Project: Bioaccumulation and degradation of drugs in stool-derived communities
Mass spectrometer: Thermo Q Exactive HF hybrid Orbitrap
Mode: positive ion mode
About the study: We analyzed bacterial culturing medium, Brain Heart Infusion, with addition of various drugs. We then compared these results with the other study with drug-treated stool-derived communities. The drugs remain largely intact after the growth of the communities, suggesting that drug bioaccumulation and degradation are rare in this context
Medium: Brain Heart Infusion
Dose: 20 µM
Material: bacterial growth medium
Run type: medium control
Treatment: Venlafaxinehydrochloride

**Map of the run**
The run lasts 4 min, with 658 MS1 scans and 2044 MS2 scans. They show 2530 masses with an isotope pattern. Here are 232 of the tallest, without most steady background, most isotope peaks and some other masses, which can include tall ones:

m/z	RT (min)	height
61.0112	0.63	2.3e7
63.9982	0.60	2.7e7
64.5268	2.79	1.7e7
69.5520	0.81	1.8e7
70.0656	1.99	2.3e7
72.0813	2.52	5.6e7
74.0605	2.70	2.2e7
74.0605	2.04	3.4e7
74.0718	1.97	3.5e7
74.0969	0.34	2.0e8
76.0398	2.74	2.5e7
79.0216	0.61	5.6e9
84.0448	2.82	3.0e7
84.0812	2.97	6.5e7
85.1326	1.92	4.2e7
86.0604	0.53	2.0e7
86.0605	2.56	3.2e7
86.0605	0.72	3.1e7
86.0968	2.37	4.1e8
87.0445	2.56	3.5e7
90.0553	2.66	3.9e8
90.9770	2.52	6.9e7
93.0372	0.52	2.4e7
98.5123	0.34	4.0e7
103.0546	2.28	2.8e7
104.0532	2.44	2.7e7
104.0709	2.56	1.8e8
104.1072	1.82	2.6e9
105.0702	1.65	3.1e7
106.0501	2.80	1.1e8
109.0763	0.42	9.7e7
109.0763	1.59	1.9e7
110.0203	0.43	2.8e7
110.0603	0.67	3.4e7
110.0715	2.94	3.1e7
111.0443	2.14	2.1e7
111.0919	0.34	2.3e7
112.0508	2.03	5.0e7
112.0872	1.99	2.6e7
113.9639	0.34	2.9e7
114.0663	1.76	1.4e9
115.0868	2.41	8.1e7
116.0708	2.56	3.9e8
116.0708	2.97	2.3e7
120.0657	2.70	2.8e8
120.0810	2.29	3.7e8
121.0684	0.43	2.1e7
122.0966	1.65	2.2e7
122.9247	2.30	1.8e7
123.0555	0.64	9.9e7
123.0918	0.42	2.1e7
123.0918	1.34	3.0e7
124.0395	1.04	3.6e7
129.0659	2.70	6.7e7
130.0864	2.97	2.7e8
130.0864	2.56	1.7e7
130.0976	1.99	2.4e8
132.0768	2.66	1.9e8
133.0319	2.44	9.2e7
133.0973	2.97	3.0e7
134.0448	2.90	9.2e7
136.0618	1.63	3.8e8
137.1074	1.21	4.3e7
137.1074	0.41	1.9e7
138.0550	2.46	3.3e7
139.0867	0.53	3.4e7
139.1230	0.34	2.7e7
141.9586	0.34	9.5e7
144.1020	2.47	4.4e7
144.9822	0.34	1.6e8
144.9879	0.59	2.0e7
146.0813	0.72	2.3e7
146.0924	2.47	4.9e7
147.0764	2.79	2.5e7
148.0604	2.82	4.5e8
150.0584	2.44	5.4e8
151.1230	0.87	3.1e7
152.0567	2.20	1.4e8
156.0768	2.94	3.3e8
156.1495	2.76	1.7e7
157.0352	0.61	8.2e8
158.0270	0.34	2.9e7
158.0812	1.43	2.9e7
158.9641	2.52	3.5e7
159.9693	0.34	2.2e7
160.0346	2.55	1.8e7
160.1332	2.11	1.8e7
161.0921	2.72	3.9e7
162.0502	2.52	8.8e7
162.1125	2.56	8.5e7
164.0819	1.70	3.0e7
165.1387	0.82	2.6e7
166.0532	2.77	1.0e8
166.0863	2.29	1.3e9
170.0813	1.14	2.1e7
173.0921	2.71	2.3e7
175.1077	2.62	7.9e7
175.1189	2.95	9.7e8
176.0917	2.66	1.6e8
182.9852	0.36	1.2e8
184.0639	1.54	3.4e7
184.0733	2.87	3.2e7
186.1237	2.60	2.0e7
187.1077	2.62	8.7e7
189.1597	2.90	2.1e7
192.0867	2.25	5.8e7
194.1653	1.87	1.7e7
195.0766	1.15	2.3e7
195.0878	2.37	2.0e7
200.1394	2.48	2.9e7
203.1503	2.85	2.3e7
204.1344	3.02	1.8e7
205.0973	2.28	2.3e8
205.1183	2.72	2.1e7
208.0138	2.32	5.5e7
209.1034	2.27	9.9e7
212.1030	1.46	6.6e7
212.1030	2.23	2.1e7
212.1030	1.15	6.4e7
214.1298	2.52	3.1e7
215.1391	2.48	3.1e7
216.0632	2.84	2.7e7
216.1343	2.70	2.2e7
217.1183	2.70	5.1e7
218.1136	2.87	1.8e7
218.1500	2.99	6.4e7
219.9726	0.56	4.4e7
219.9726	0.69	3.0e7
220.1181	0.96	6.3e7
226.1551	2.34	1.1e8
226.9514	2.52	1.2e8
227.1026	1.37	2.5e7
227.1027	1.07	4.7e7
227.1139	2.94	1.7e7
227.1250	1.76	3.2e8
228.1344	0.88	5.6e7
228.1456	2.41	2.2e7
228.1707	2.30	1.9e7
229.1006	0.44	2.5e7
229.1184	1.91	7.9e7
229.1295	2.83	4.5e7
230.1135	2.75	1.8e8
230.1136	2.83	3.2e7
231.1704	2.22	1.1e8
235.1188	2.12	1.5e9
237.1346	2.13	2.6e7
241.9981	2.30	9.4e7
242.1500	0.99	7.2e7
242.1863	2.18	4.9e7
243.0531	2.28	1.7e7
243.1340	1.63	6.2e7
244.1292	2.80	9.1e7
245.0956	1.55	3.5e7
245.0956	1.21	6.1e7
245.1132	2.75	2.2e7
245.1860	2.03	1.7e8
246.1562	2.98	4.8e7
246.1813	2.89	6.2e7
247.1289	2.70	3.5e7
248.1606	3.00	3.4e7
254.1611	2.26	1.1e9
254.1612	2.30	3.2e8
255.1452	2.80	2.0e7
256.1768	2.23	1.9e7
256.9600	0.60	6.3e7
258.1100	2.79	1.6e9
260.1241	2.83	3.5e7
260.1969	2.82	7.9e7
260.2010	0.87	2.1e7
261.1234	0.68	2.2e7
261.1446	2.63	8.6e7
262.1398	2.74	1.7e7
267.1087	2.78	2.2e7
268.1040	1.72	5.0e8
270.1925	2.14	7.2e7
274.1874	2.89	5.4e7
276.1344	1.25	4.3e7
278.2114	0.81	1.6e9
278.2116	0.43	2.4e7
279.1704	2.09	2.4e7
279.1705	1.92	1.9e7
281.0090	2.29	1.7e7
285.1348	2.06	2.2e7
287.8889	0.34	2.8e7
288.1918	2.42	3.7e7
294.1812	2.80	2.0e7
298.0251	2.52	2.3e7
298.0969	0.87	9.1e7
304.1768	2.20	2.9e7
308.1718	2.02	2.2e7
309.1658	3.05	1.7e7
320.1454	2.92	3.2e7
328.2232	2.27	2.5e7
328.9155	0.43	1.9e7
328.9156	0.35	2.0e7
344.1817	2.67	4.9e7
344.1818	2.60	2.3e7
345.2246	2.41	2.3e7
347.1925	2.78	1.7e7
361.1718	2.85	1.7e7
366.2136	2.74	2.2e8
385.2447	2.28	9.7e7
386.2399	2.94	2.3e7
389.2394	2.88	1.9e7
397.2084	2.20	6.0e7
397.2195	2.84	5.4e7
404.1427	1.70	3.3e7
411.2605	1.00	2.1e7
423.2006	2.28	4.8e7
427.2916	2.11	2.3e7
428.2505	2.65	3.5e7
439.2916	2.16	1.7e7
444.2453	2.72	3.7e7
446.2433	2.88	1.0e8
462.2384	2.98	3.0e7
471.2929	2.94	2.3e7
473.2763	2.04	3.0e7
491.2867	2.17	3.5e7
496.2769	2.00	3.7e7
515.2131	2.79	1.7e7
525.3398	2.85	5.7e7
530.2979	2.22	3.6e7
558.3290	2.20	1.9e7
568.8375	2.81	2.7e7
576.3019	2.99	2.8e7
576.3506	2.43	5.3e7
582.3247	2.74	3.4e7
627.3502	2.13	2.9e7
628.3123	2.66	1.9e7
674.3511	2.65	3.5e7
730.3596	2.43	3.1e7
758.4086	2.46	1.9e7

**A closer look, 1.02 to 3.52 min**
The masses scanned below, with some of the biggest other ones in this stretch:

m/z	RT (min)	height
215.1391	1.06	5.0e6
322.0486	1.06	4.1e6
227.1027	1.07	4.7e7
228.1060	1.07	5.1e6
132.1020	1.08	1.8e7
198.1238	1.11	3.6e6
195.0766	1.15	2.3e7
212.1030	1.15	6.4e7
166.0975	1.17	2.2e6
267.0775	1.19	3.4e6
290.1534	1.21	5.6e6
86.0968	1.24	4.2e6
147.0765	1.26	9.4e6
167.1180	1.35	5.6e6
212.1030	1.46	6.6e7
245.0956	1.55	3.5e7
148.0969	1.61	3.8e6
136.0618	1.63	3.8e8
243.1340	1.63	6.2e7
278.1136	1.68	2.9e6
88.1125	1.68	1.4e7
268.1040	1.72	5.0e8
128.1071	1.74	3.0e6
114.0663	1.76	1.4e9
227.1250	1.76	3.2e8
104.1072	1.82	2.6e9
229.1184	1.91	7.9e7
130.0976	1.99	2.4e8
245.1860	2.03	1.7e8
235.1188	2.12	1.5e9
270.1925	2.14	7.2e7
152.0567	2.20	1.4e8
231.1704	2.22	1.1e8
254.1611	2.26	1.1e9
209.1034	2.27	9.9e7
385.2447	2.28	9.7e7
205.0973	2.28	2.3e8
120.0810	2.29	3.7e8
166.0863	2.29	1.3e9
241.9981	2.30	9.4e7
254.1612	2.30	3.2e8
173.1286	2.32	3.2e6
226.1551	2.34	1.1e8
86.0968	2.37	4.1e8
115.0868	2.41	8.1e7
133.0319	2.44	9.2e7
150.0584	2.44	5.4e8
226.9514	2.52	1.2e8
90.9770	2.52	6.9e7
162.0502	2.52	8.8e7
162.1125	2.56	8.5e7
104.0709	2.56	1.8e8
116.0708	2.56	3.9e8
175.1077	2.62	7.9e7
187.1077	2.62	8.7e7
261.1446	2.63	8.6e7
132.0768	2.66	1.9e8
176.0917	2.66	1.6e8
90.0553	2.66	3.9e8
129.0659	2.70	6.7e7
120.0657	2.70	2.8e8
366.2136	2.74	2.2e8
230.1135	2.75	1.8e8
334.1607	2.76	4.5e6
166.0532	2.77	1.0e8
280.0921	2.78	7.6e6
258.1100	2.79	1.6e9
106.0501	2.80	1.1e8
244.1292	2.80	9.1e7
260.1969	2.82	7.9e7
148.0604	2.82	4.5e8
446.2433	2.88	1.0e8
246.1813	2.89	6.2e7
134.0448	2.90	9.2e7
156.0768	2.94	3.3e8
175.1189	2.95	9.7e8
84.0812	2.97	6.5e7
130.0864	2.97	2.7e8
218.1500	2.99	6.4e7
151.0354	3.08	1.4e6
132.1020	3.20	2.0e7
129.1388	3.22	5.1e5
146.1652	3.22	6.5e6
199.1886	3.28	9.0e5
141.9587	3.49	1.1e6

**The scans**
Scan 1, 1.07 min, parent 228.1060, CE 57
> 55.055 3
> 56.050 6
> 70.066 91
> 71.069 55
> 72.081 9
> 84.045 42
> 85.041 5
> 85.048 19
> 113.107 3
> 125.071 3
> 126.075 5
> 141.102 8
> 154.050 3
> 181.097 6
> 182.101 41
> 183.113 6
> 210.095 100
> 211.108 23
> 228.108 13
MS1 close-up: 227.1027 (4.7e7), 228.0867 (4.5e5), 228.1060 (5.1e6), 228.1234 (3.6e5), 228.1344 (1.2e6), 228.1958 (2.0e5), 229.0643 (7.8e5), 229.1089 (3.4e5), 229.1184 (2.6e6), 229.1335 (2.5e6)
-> Ion formula C10H15N2O4+; adduct and structure open. What was isolated is the M+1 isotope of that ion.

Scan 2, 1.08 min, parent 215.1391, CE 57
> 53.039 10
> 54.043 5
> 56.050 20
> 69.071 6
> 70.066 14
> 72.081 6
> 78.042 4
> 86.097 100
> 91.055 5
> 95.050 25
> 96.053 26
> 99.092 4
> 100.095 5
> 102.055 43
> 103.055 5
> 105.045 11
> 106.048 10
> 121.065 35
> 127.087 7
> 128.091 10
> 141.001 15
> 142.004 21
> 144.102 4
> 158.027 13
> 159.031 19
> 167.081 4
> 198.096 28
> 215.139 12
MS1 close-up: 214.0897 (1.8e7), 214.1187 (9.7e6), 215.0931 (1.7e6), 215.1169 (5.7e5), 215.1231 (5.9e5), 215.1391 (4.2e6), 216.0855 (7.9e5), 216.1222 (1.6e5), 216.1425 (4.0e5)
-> C10H19N2O3+; most likely C10H18N2O3 as [M+H]+. No structure assigned. Confidence 0.76.
Fragment ions:
  53.039 = C4H5+
  56.050 = C3H6N+
  69.071 = C5H9+
  70.066 = C4H8N+
  72.081 = C4H10N+
  86.097 = C5H12N+
  91.055 = C7H7+
  95.050 = C6H7O+
  99.092 = C5H11N2+
  102.055 = C4H8NO2+
  103.055 = C8H7+
  105.045 = C6H5N2+
  121.065 = C8H9O+
  127.087 = C6H11N2O+ loss of C4H8O2
  144.102 = C7H14NO2+ loss of C3H5NO
  167.081 = C8H11N2O2+
  215.139 = C10H19N2O3+ (precursor)

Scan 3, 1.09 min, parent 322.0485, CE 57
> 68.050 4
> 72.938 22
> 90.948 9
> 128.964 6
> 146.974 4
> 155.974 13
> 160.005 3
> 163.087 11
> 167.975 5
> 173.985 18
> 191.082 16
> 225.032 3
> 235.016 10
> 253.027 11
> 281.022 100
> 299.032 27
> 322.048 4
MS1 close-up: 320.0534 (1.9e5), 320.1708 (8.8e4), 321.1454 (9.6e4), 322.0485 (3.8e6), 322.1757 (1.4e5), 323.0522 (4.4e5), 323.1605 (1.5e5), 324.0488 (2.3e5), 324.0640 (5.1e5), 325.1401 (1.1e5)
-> Probably not a sample metabolite as such: iron adduct ion, FeC12H16N3O4+. Confidence 0.83.

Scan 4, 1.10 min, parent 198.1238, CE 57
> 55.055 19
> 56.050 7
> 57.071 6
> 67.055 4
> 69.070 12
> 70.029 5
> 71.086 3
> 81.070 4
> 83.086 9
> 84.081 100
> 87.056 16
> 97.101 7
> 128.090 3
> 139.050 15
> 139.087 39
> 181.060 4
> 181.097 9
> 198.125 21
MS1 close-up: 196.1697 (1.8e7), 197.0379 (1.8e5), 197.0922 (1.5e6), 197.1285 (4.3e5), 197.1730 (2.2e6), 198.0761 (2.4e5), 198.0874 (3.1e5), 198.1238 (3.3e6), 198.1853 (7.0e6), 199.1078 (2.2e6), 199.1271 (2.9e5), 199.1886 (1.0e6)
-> Best ion formula, uncertain: C9H16N3O2+. Confidence 0.77. The spectrum may be mixed.
Fragment ions:
  55.055 = C4H7+
  56.050 = C3H6N+
  57.071 = C4H9+
  69.070 = C5H9+
  70.029 = C3H4NO+
  83.086 = C6H11+
  84.081 = C5H10N+
  87.056 = C3H7N2O+
  97.101 = C7H13+
  139.050 = C6H7N2O2+ loss of C3H9N
  139.087 = C7H11N2O+ loss of C2H5NO
  181.097 = C9H13N2O2+ loss of NH3
  198.125 = C9H16N3O2+ (precursor)

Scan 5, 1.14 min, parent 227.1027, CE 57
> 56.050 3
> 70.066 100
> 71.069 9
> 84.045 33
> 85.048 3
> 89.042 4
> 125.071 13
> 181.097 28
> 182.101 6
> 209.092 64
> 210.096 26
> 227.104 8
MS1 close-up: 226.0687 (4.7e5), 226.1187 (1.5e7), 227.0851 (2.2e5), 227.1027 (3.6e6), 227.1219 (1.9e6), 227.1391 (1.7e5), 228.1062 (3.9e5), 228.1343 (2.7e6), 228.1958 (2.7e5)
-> Tentatively Cyclo(Pro-Glu), O=C(O)CCC1NC(=O)C2CCCN2C1=O or a related isomer (C10H14N2O4, [M+H]+). Confidence 0.63.
Fragment ions:
  70.066 = C4H8N+
  84.045 = C4H6NO+
  125.071 = C6H9N2O+
  181.097 = C9H13N2O2+ loss of CH2O2
  209.092 = C10H13N2O3+ loss of H2O
  227.104 = C10H15N2O4+ (precursor)

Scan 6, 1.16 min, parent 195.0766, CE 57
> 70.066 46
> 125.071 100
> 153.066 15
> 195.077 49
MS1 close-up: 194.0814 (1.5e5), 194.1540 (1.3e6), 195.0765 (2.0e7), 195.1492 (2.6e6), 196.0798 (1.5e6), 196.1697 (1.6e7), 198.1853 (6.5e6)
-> Tentatively O=C(O)CC1NC(=O)C2CCCN2C1=O or a related isomer (C9H12N2O4, [M+H-H2O]+). Confidence 0.61.
Fragment ions:
  70.066 = C4H8N+
  125.071 = C6H9N2O+ loss of C3H2O2
  153.066 = C7H9N2O2+ loss of C2H2O
  195.077 = C9H11N2O3+ (precursor)

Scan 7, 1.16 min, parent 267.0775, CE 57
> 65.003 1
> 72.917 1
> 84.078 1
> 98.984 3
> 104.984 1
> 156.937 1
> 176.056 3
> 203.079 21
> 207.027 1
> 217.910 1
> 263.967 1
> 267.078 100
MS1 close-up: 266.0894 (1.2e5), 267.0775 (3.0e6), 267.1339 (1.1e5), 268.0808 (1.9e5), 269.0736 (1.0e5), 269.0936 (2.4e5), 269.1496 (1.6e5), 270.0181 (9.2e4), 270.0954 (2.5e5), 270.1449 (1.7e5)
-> Best ion formula, uncertain: C10H16N2NaO3S+. Confidence 0.62.
Candidates for C10H16N2O3S [M+Na]+, with the chance of each:
  Cyclo(L-Pro-OMet), C[S+]([O-])CCC1NC(=O)C2CCCN2C1=O, p=37%
  something else, p=63%
Fragment ions:
  176.056 = C7H9N2NaO2+•
  203.079 = C9H12N2NaO2+ loss of CH4OS
  267.078 = C10H16N2NaO3S+ (precursor)

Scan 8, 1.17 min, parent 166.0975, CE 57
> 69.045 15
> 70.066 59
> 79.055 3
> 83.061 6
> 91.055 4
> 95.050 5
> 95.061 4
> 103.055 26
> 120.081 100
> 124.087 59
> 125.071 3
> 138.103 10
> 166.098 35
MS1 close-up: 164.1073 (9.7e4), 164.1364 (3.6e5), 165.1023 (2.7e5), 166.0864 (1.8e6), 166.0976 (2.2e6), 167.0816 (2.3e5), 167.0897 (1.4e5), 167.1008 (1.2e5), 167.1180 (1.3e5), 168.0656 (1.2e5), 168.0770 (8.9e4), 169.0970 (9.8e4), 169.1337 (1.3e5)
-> C8H12N3O+; most likely C8H11N3O as [M+H]+. No structure assigned. Confidence 0.73.
Fragment ions:
  69.045 = C3H5N2+ loss of C5H7NO
  70.066 = C4H8N+ loss of C4H4N2O
  83.061 = C4H7N2+ loss of C4H5NO
  95.050 = C6H7O+ loss of C2H5N3
  95.061 = C5H7N2+ loss of C3H5NO
  124.087 = C6H10N3+ loss of C2H2O
  138.103 = C7H12N3+ loss of CO
  166.098 = C8H12N3O+ (precursor)

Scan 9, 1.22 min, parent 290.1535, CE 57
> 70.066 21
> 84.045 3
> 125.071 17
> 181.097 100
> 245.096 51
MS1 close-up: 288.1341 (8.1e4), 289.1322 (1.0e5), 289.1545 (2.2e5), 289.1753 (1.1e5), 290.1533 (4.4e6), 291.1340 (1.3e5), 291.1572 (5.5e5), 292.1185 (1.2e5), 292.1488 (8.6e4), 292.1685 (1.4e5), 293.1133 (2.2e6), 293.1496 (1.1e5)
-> Best ion formula, uncertain: C12H24N3O3S+. Confidence 0.62.
Fragment ions:
  70.066 = C4H8N+
  125.071 = C6H9N2O+
  181.097 = C9H13N2O2+
  245.096 = C10H17N2O3S+ loss of C2H7N

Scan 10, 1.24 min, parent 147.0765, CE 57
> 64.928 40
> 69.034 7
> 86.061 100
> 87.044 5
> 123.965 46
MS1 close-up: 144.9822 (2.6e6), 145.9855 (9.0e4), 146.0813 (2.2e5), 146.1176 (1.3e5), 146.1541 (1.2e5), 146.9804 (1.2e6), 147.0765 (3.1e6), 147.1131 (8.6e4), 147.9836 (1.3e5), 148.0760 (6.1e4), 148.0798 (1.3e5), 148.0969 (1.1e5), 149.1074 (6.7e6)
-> [M+H]+ of C5H10N2O3; best candidate, uncertain: 4-Ureido-butyric acid, NC(=O)NCCCC(=O)O. Confidence 0.50.
Candidates for C5H10N2O3 [M+H]+, with the chance of each:
  4-Ureido-butyric acid, NC(=O)NCCCC(=O)O, p=50%
  something else, p=50%
Fragment ions:
  69.034 = C4H5O+ loss of CH6N2O2
  86.061 = C4H8NO+ loss of CH3NO2
  87.044 = C4H7O2+ loss of CH4N2O

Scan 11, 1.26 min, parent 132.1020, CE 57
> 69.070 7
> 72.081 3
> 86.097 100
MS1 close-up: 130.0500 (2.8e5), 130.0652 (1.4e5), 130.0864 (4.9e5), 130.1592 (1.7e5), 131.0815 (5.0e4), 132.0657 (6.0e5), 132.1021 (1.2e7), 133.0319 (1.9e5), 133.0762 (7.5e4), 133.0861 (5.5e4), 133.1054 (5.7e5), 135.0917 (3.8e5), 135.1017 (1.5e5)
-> Tentatively Leucine, CC(C)CC(N)C(=O)O or a related isomer (C6H13NO2, [M+H]+). Confidence 0.55.
Candidates for C6H13NO2 [M+H]+, with the chance of each:
  Leucine, CC(C)CC(N)C(=O)O, p=27%
  Isoleucine, CCC(C)C(N)C(=O)O, p=9%
  something else, p=64%
Fragment ions:
  69.070 = C5H9+ loss of CH5NO2
  86.097 = C5H12N+ loss of CH2O2

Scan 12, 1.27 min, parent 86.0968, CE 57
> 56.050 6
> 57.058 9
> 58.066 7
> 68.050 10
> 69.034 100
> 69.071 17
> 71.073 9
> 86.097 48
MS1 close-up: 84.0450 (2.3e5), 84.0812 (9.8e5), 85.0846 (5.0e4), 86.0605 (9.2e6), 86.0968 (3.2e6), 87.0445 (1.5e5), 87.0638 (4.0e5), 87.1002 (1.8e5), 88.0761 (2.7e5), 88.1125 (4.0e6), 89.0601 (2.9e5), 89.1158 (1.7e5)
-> Ion formula C5H12N+; adduct and structure open. The spectrum may be mixed.

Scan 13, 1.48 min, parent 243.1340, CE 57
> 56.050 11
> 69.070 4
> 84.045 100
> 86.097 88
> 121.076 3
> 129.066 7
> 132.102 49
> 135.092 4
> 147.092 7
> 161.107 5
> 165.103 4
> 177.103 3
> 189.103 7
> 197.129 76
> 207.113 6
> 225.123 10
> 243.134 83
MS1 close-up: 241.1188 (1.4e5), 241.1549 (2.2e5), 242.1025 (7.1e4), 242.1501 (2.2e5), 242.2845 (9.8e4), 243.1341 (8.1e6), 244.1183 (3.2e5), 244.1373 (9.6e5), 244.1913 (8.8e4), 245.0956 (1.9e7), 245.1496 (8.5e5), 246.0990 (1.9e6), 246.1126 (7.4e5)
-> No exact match. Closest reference: Pyroglutamylvaline, CC(C)C(NC(=O)C1CCC(=O)N1)C(=O)O ([M+H]+ 229.1183), shifted by +14.0157 (+CH2). Likely C11H18N2O4, observed as [M+H]+. Most simply one more CH2 (methylated form or homolog), position undetermined. Treat the relationship as a lead only.
Fragment ions:
  56.050 = C3H6N+
  69.070 = C5H9+
  84.045 = C4H6NO+
  86.097 = C5H12N+
  129.066 = C5H9N2O2+
  132.102 = C6H14NO2+
  197.129 = C10H17N2O2+ loss of CH2O2
  225.123 = C11H17N2O3+ loss of H2O
  243.134 = C11H19N2O4+ (precursor)

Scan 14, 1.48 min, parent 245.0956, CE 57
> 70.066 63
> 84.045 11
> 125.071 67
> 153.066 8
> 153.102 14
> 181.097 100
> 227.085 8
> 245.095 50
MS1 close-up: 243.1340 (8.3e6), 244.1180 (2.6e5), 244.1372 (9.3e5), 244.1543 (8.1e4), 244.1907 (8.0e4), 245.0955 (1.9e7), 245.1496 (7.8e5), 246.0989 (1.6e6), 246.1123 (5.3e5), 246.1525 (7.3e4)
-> Ion formula C10H17N2O3S+; adduct and structure open. Confidence 1.00.
Fragment ions:
  70.066 = C4H8N+
  84.045 = C4H6NO+
  125.071 = C6H9N2O+
  153.066 = C7H9N2O2+ loss of C3H8OS
  153.102 = C8H13N2O+ loss of C2H4O2S
  181.097 = C9H13N2O2+ loss of CH4OS
  227.085 = C10H15N2O2S+ loss of H2O
  245.095 = C10H17N2O3S+ (precursor)

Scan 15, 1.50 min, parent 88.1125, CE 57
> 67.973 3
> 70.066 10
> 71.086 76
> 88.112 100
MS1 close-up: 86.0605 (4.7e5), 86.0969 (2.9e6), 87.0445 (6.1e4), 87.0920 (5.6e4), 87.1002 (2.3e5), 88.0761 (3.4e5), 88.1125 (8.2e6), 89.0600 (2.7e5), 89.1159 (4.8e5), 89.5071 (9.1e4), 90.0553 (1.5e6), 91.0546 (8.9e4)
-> Ion formula C5H14N+; adduct and structure open. Confidence 0.90.
Fragment ions:
  71.086 = C5H11+ loss of NH3
  88.112 = C5H14N+ (precursor)

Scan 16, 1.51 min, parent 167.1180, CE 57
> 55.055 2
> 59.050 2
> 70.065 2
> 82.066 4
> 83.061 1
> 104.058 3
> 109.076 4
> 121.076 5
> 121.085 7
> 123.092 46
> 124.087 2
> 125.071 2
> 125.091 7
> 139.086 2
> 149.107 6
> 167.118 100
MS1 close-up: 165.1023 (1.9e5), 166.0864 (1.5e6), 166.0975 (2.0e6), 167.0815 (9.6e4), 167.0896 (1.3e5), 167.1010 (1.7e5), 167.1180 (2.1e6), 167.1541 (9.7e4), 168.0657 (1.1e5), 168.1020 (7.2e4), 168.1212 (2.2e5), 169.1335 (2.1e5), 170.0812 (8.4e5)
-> Ion formula C9H15N2O+; adduct and structure open. Confidence 0.99.
Fragment ions:
  55.055 = C4H7+
  70.065 = C4H8N+ loss of C5H7NO
  82.066 = C5H8N+ loss of C4H7NO
  109.076 = C6H9N2+ loss of C3H6O
  121.076 = C7H9N2+ loss of C2H6O
  123.092 = C7H11N2+ loss of C2H4O
  149.107 = C9H13N2+ loss of H2O
  167.118 = C9H15N2O+ (precursor)

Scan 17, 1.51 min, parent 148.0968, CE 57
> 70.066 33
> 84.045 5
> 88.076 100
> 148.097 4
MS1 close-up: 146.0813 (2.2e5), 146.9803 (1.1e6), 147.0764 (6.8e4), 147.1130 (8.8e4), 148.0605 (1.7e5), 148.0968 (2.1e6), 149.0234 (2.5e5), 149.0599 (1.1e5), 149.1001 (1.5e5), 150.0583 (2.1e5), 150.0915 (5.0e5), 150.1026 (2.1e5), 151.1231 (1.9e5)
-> Ion formula C6H14NO3+; adduct and structure open. Confidence 1.00.
Fragment ions:
  70.066 = C4H8N+ loss of C2H6O3
  84.045 = C4H6NO+
  88.076 = C4H10NO+ loss of C2H4O2
  148.097 = C6H14NO3+ (precursor)

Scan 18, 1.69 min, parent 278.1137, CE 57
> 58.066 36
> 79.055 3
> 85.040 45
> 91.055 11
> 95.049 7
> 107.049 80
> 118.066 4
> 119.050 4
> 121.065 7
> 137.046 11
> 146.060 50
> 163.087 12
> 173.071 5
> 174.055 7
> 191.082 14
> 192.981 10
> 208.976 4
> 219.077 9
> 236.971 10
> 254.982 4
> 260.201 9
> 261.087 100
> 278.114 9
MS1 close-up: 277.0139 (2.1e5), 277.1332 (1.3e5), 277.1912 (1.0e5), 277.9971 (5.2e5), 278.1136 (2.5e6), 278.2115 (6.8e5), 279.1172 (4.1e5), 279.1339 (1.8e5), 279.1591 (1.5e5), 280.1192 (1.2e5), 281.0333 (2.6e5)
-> C13H16N3O4+; most likely C13H15N3O4 as [M+H]+. No structure assigned. Confidence 0.77.
Candidates for C13H15N3O4 [M+H]+, with the chance of each:
  NC(=O)CC1NC(=O)C(Cc2ccc(O)cc2)NC1=O (in silico), p=15%
  something else, p=85%
Fragment ions:
  58.066 = C3H8N+
  85.040 = C3H5N2O+
  91.055 = C7H7+
  95.049 = C6H7O+
  107.049 = C7H7O+
  121.065 = C8H9O+
  146.060 = C9H8NO+
  163.087 = C9H11N2O+
  173.071 = C10H9N2O+
  174.055 = C10H8NO2+
  191.082 = C10H11N2O2+ loss of C3H5NO2
  219.077 = C11H11N2O3+ loss of C2H5NO
  261.087 = C13H13N2O4+ loss of NH3
  278.114 = C13H16N3O4+ (precursor)

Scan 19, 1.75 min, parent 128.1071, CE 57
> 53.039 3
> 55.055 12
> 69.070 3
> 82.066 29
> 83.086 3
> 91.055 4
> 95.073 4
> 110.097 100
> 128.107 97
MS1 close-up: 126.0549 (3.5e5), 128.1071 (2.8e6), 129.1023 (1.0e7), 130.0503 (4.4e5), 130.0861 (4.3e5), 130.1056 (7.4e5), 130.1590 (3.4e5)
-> C7H14NO+; most likely C7H13NO as [M+H]+. No structure assigned. Confidence 0.81.
Fragment ions:
  55.055 = C4H7+ loss of C3H7NO
  82.066 = C5H8N+ loss of C2H6O
  110.097 = C7H12N+ loss of H2O
  128.107 = C7H14NO+ (precursor)

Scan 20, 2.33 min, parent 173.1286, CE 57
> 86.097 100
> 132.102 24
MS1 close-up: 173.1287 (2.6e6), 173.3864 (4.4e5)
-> Ion formula C8H17N2O2+; adduct and structure open. Confidence 0.98. Class: Carboxylic acids and derivatives. Possibly formed in the source.
Fragment ions:
  86.097 = C5H12N+ loss of C3H5NO2
  132.102 = C6H14NO2+ loss of C2H3N

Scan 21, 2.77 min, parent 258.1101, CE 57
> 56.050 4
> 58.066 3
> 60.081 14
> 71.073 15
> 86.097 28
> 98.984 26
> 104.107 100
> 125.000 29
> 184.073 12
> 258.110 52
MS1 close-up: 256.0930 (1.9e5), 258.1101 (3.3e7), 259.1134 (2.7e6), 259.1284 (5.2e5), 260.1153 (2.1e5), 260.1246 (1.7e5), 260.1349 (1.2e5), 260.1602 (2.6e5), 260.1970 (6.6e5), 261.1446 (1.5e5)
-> Glycero-3-phosphocholine, C8H20NO6P, [M+H]+, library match (level 2). SMILES C[N+](C)(C)CCOP(=O)([O-])OCC(O)CO.
Fragment ions:
  56.050 = C3H6N+
  58.066 = C3H8N+
  60.081 = C3H10N+
  86.097 = C5H12N+
  98.984 = H4O4P+
  104.107 = C5H14NO+
  125.000 = C2H6O4P+
  184.073 = C5H15NO4P+ loss of C3H6O2
  258.110 = C8H21NO6P+ (precursor)

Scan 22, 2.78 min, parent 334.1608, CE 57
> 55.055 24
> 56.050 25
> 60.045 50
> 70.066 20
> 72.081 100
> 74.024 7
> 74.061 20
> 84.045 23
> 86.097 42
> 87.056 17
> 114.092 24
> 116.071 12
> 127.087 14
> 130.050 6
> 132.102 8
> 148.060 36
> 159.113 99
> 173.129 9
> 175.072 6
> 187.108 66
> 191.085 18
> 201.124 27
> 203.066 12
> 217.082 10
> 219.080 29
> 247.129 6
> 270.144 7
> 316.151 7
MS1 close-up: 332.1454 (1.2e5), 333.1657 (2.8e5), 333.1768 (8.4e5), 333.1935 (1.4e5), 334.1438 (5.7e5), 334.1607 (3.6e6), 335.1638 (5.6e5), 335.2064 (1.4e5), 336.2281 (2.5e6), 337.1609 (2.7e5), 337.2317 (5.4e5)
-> C13H24N3O7+; most likely C13H23N3O7 as [M+H]+. No structure assigned. Confidence 0.99.
Candidates for C13H23N3O7 [M+H]+, with the chance of each:
  Val-Ser-Glu, CC(C)C(N)C(=O)NC(CO)C(=O)NC(CCC(=O)O)C(=O)O, p=44%
  something else, p=56%
Fragment ions:
  55.055 = C4H7+
  56.050 = C3H6N+
  60.045 = C2H6NO+
  70.066 = C4H8N+
  72.081 = C4H10N+
  74.024 = C2H4NO2+
  74.061 = C3H8NO+
  84.045 = C4H6NO+
  86.097 = C5H12N+
  87.056 = C3H7N2O+
  114.092 = C6H12NO+
  116.071 = C5H10NO2+
  127.087 = C6H11N2O+
  130.050 = C5H8NO3+
  132.102 = C6H14NO2+
  148.060 = C5H10NO4+
  159.113 = C7H15N2O2+
  173.129 = C8H17N2O2+
  175.072 = C6H11N2O4+
  187.108 = C8H15N2O3+
  201.124 = C9H17N2O3+
  203.066 = C7H11N2O5+
  217.082 = C8H13N2O5+
  247.129 = C10H19N2O5+ loss of C3H5NO2
  316.151 = C13H22N3O6+ loss of H2O

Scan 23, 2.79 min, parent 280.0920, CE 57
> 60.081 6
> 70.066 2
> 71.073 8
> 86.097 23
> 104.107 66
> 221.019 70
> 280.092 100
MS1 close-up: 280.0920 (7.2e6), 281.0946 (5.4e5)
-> Appears at about the same time as scan 21, and together they fit one molecule, C8H20NO6P, as [M+H]+ there and [M+Na]+ here. Level 2: Glycero-3-phosphocholine | C8H20NO6P | [M+Na]+ | C[N+](C)(C)CCOP(=O)([O-])OCC(O)CO.
Fragment ions:
  60.081 = C3H10N+ protonated trimethylamine
  86.097 = C5H12N+
  104.107 = C5H14NO+ choline
  221.019 = C5H11NaO6P+ loss of C3H9N
  280.092 = C8H20NNaO6P+ (precursor)

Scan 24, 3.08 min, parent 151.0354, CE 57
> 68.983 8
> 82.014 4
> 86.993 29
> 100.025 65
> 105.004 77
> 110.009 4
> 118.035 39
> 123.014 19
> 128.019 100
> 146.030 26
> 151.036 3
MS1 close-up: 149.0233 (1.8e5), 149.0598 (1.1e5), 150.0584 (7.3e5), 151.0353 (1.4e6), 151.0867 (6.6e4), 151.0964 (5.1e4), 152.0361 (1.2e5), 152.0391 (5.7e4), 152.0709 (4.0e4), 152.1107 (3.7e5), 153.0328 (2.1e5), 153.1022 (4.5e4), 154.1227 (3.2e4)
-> Probably not a sample metabolite as such: magnesium adduct ion, MgC5H7N2O2+. Confidence 0.79.

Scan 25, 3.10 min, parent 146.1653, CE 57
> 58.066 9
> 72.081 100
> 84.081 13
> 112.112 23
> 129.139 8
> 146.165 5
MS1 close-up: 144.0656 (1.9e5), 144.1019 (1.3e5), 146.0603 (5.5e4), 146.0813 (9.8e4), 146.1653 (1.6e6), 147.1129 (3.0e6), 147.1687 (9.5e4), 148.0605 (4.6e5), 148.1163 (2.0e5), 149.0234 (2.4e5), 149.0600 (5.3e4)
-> Putatively spermidine (C7H19N3, [M+H]+): C(CN)CCNCCCN.
Fragment ions:
  58.066 = C3H8N+ loss of C4H12N2
  72.081 = C4H10N+ loss of C3H10N2
  129.139 = C7H17N2+ loss of NH3
  146.165 = C7H20N3+ (precursor)

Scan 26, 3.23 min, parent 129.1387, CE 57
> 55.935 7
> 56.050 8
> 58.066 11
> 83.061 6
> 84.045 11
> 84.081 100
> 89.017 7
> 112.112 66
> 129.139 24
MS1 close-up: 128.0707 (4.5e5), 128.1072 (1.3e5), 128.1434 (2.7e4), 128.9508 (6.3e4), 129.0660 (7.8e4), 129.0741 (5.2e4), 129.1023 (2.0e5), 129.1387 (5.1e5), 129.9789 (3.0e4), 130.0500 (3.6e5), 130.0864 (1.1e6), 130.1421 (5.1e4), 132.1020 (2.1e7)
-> Appears at about the same time as scan 25, and the two masses fit one molecule, C7H19N3, as [M+H]+ there and [M+H-NH3]+ here. So this ion is probably C7H17N2+.
Candidates for C7H16N2 [M+H]+, with the chance of each:
  3-pyrrolidin-1-ylpropan-1-amine, NCCCN1CCCC1, p=38%
  something else, p=62%
Fragment ions:
  56.050 = C3H6N+ loss of C4H11N
  58.066 = C3H8N+ loss of C4H9N
  84.081 = C5H10N+ loss of C2H7N
  112.112 = C7H14N+ loss of NH3
  129.139 = C7H17N2+ (precursor)

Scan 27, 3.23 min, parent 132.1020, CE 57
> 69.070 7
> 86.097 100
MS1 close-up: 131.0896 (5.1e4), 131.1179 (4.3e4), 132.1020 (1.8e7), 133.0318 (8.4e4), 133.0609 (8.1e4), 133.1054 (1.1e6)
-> C6H14NO2+; most likely C6H13NO2 as [M+H]+. No structure assigned. Confidence 0.82. Class: Carboxylic acids and derivatives.
Candidates for C6H13NO2 [M+H]+, with the chance of each:
  Leucine, CC(C)CC(N)C(=O)O, p=27%
  Norleucine, CCCCC(N)C(=O)O, p=6%
  something else, p=67%
Fragment ions:
  69.070 = C5H9+ loss of CH5NO2
  86.097 = C5H12N+ loss of CH2O2

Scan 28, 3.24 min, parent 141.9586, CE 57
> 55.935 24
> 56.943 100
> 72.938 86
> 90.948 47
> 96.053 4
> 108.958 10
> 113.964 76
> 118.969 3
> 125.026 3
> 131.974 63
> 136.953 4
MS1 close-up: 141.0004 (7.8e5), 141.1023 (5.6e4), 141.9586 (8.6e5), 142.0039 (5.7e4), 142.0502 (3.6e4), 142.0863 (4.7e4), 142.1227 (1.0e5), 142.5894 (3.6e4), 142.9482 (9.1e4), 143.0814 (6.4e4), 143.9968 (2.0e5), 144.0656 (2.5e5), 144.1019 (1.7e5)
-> Likely inorganic or metal-containing ion. Confidence 0.80.

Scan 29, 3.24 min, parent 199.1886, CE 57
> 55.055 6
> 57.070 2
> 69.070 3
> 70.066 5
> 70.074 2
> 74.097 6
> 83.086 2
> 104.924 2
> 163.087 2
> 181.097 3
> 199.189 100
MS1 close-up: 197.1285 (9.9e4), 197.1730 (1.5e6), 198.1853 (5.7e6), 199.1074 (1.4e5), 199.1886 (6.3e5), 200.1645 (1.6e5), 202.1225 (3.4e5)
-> [M+H]+ of C12H23NO, probably Azacyclotridecan-2-one, O=C1CCCCCCCCCCCN1. What was isolated is the M+1 isotope of that ion. Confidence 0.72.

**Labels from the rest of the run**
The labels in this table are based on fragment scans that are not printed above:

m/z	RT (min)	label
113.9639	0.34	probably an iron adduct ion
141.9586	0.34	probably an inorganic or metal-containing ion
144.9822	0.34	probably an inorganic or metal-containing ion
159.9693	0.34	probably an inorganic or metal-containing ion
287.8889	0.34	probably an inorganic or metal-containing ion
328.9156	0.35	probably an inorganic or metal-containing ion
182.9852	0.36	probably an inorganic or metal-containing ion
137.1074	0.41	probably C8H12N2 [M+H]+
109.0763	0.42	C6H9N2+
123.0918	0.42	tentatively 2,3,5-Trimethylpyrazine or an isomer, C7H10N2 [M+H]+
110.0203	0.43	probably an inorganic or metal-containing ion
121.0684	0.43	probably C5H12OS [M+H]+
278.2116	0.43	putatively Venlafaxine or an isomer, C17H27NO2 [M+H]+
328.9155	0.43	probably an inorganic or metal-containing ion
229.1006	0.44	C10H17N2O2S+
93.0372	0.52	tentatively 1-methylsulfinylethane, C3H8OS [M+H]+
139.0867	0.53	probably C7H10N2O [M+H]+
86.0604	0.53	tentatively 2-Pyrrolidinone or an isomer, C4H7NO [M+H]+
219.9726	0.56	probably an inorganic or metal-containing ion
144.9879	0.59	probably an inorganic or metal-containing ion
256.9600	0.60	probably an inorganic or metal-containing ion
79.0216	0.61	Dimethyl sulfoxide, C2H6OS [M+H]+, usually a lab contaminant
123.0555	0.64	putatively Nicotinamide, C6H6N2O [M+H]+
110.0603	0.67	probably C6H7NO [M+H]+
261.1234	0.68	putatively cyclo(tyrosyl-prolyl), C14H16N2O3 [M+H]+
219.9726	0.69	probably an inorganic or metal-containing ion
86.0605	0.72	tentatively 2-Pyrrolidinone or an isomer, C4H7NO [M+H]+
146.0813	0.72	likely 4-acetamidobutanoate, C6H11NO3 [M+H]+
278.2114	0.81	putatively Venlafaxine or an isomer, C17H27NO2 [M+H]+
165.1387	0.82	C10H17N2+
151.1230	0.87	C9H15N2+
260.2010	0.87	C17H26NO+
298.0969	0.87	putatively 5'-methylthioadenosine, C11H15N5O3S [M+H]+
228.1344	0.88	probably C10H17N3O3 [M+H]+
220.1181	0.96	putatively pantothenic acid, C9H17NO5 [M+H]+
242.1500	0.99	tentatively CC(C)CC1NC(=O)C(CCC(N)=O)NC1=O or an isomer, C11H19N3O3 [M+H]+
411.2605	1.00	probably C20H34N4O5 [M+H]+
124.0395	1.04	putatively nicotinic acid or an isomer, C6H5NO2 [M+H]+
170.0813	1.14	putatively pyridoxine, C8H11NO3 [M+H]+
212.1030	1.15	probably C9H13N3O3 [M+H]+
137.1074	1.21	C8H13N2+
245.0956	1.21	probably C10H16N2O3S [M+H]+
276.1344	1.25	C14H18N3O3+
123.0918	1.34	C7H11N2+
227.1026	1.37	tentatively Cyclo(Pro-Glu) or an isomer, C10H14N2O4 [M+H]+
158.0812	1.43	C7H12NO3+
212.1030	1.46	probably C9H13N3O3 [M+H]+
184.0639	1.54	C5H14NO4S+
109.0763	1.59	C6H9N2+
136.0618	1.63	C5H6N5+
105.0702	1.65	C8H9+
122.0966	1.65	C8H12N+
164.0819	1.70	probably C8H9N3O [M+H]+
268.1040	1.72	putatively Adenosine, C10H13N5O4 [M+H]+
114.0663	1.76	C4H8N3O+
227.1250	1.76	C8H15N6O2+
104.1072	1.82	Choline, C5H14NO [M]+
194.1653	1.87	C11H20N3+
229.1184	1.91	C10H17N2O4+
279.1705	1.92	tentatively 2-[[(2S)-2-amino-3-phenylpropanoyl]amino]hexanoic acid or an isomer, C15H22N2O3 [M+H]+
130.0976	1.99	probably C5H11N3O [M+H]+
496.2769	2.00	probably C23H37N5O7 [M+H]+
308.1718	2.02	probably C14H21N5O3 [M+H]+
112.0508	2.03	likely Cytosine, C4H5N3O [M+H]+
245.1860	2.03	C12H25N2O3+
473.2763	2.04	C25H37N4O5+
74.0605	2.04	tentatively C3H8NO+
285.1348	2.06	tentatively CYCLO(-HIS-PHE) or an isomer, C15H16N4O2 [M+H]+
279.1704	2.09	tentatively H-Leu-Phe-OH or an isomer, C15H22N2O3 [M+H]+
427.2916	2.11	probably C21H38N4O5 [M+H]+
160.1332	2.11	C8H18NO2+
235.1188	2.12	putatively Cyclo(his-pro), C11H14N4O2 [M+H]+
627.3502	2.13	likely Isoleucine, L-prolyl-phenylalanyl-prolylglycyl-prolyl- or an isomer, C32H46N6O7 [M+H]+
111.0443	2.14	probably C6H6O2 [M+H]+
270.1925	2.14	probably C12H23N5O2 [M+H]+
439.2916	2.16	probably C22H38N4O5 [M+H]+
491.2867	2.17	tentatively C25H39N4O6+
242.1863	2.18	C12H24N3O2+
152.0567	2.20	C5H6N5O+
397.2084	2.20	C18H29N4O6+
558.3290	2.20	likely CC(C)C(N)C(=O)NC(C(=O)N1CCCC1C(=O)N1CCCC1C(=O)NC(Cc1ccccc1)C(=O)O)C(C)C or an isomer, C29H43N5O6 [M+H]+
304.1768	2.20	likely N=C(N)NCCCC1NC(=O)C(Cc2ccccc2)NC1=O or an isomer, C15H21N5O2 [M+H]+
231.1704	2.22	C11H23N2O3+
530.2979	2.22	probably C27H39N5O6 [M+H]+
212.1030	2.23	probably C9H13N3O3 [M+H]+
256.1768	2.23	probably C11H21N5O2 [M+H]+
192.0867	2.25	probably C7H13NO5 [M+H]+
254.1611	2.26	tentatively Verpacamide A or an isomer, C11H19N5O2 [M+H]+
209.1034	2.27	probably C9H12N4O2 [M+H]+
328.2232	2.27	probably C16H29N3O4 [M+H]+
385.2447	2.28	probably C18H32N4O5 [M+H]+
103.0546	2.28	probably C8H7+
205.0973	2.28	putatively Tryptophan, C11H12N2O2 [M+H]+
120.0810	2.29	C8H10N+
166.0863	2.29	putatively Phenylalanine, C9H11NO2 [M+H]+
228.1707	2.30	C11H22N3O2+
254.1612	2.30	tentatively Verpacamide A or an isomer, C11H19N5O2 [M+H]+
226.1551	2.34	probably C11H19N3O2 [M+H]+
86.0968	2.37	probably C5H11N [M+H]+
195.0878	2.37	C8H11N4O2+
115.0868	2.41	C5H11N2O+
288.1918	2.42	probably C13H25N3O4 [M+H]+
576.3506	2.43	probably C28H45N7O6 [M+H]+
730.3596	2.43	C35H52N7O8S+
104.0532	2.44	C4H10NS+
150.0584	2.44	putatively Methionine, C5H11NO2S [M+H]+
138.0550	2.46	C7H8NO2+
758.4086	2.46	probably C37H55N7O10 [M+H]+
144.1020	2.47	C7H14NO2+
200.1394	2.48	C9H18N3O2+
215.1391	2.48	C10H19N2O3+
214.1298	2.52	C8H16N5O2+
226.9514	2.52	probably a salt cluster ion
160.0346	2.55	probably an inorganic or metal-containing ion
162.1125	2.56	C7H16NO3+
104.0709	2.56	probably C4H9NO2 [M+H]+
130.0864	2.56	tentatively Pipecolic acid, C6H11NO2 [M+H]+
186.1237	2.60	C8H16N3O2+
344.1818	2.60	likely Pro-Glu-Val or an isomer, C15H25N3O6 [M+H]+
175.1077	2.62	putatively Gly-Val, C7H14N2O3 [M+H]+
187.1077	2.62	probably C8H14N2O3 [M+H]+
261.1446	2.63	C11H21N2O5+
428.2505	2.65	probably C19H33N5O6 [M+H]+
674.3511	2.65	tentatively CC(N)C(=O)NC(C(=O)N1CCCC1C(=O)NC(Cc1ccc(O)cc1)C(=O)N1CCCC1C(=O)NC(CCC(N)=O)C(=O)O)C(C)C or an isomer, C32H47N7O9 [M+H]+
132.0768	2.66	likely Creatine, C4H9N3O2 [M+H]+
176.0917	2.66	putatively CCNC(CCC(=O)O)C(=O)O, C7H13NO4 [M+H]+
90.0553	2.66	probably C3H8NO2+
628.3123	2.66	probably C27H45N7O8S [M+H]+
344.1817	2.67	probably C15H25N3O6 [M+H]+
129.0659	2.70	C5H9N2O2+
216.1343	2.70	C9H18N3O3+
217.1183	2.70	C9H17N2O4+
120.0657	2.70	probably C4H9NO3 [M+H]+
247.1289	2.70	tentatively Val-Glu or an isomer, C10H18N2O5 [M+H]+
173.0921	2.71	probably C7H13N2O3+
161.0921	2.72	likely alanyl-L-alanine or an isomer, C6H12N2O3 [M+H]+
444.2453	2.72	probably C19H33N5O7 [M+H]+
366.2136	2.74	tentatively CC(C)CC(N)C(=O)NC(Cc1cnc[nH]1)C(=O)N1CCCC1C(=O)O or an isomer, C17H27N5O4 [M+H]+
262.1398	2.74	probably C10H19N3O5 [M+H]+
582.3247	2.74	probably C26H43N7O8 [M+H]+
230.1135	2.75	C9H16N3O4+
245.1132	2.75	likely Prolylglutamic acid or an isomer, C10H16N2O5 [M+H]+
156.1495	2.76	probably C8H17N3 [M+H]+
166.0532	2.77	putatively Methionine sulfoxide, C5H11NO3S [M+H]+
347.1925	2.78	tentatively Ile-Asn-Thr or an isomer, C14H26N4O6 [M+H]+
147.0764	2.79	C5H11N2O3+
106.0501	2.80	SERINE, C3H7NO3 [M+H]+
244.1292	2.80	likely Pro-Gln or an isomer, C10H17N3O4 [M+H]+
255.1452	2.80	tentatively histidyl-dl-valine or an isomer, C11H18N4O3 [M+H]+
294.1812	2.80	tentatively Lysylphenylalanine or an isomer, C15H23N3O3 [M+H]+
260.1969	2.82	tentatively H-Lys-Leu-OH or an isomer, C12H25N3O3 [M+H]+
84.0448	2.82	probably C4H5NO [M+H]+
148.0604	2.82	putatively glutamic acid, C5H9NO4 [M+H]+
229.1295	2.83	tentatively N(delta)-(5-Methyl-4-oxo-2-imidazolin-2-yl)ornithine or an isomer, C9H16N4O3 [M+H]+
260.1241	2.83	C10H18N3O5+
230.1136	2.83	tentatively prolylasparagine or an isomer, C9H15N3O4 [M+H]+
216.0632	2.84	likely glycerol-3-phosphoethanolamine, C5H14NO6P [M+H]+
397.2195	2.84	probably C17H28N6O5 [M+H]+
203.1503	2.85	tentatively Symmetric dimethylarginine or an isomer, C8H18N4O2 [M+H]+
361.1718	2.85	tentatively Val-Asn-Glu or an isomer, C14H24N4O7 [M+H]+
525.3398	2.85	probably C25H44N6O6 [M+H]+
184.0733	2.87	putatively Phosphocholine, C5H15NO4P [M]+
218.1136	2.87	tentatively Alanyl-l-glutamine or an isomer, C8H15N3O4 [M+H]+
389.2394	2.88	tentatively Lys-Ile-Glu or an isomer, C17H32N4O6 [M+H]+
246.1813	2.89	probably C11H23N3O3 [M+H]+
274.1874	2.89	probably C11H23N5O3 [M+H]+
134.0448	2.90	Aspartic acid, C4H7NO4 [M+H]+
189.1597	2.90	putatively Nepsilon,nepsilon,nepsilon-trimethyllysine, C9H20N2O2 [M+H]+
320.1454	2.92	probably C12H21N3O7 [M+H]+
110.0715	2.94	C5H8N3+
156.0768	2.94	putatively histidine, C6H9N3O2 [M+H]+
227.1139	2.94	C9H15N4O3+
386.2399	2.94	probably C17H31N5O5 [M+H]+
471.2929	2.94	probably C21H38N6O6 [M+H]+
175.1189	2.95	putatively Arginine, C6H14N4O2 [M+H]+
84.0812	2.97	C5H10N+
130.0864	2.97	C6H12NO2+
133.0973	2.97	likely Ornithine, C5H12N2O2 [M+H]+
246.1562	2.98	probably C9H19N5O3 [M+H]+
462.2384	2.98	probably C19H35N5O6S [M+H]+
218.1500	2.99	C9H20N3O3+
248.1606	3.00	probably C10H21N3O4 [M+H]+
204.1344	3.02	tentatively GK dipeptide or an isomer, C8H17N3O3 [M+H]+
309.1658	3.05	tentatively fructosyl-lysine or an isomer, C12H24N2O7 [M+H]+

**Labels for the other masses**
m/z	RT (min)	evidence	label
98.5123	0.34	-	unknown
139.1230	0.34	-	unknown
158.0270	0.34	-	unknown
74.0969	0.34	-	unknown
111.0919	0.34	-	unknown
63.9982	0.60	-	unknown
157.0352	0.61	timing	probably [2M+H]+ of the molecule that gives 79.0216 (Dimethyl sulfoxide), usually a lab contaminant
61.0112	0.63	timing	probably [M+H-H2O]+ of the molecule that gives 79.0216 (Dimethyl sulfoxide), usually a lab contaminant
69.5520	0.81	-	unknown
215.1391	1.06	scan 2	probably C10H18N2O3 [M+H]+
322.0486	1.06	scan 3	probably an iron adduct ion
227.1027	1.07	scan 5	tentatively Cyclo(Pro-Glu) or an isomer, C10H14N2O4 [M+H]+
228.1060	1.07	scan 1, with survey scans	probably an isotope peak of 227.1027
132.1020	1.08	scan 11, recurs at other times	tentatively Leucine or an isomer, C6H13NO2 [M+H]+ (perhaps background, or a peak's tail)
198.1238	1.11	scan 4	tentatively C9H16N3O2+ (the spectrum may be mixed)
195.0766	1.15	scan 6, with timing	tentatively O=C(O)CC1NC(=O)C2CCCN2C1=O or an isomer, C9H12N2O4 [M+H-H2O]+, though it may just be [M+H-NH3]+ of the molecule that gives 212.1030 (C9H13N3O3)
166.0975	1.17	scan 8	probably C8H11N3O [M+H]+
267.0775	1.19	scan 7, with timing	probably [M+Na]+ of the molecule that gives 245.0956 (C10H16N2O3S)
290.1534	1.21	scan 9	tentatively C12H24N3O3S+
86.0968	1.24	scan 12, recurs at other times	probably C5H12N+ (the spectrum may be mixed) (perhaps background, or a peak's tail)
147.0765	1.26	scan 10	tentatively 4-Ureido-butyric acid, C5H10N2O3 [M+H]+
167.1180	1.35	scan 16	C9H15N2O+
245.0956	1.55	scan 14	C10H17N2O3S+
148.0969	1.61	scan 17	C6H14NO3+
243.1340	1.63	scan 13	probably C11H18N2O4 [M+H]+
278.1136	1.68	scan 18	probably C13H15N3O4 [M+H]+
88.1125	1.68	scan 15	C5H14N+
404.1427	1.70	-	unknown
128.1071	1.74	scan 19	probably C7H13NO [M+H]+
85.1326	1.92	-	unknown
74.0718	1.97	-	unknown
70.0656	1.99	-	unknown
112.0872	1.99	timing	probably [M+H-H2O]+ of the molecule that gives 130.0976 (C5H11N3O)
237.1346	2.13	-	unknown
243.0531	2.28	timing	probably [M+K]+ of the molecule that gives 205.0973 (putatively Tryptophan)
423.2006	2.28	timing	probably [M+K]+ of the molecule that gives 385.2447 (C18H32N4O5)
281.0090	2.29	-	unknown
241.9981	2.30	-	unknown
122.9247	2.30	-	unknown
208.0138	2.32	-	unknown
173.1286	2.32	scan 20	C8H17N2O2+
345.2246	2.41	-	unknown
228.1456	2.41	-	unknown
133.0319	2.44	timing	probably [M+H-NH3]+ of the molecule that gives 150.0584 (putatively Methionine)
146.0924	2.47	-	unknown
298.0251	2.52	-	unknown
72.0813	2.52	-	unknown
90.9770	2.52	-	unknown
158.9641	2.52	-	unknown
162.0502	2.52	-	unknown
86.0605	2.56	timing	probably [M+H-H2O]+ of the molecule that gives 104.0709 (C4H9NO2)
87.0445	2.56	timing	probably [M+H-NH3]+ of the molecule that gives 104.0709 (C4H9NO2)
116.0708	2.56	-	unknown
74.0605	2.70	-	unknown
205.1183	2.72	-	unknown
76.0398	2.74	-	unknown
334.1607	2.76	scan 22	probably C13H23N3O7 [M+H]+
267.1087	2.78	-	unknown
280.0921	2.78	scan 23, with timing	probably [M+Na]+ of the molecule that gives 258.1100 (putatively Glycero-3-phosphocholine)
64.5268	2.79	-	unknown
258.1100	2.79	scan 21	putatively Glycero-3-phosphocholine, C8H20NO6P [M+H]+
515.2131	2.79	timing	probably [2M+H]+ of the molecule that gives 258.1100 (putatively Glycero-3-phosphocholine)
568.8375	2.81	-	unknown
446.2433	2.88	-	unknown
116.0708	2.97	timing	probably [M+H-NH3]+ of the molecule that gives 133.0973 (likely Ornithine)
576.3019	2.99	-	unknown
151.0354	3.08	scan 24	probably a magnesium adduct ion
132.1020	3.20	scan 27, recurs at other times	probably C6H13NO2 [M+H]+ (perhaps background, or a peak's tail)
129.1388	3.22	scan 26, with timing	probably [M+H-NH3]+ of the molecule that gives 146.1652 (putatively spermidine)
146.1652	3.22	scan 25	putatively spermidine, C7H19N3 [M+H]+
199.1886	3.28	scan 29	perhaps an isotope peak of C12H24NO+
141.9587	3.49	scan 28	probably an inorganic or metal-containing ion

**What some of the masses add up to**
- At 0.61 min, 3 masses probably come from one molecule, Dimethyl sulfoxide (C2H6OS), usually a lab contaminant: 79.0216 [M+H]+, 61.0112 [M+H-H2O]+ and 157.0352 [2M+H]+.
- At 1.21 min, 2 masses probably come from one molecule, C10H16N2O3S: 245.0956 [M+H]+ and 267.0775 [M+Na]+.
- At 1.99 min, 2 masses probably come from one molecule, C5H11N3O: 130.0976 [M+H]+ and 112.0872 [M+H-H2O]+.
- At 2.28 min, 2 masses probably come from one molecule, C18H32N4O5: 385.2447 [M+H]+ and 423.2006 [M+K]+.
- At 2.28 min, 2 masses probably come from one molecule, putatively Tryptophan (C11H12N2O2): 205.0973 [M+H]+ and 243.0531 [M+K]+.
- At 2.44 min, 2 masses probably come from one molecule, putatively Methionine (C5H11NO2S): 150.0584 [M+H]+ and 133.0319 [M+H-NH3]+.
- At 2.56 min, 3 masses probably come from one molecule, C4H9NO2: 104.0709 [M+H]+, 86.0605 [M+H-H2O]+ and 87.0445 [M+H-NH3]+.
- At 2.79 min, 3 masses probably come from one molecule, putatively Glycero-3-phosphocholine (C8H20NO6P): 258.1100 [M+H]+, 280.0921 [M+Na]+ and 515.2131 [2M+H]+.
- At 2.97 min, 2 masses probably come from one molecule, likely Ornithine (C5H12N2O2): 133.0973 [M+H]+ and 116.0708 [M+H-NH3]+.
- At 3.22 min, 2 masses probably come from one molecule, putatively spermidine (C7H19N3): 146.1652 [M+H]+ and 129.1388 [M+H-NH3]+.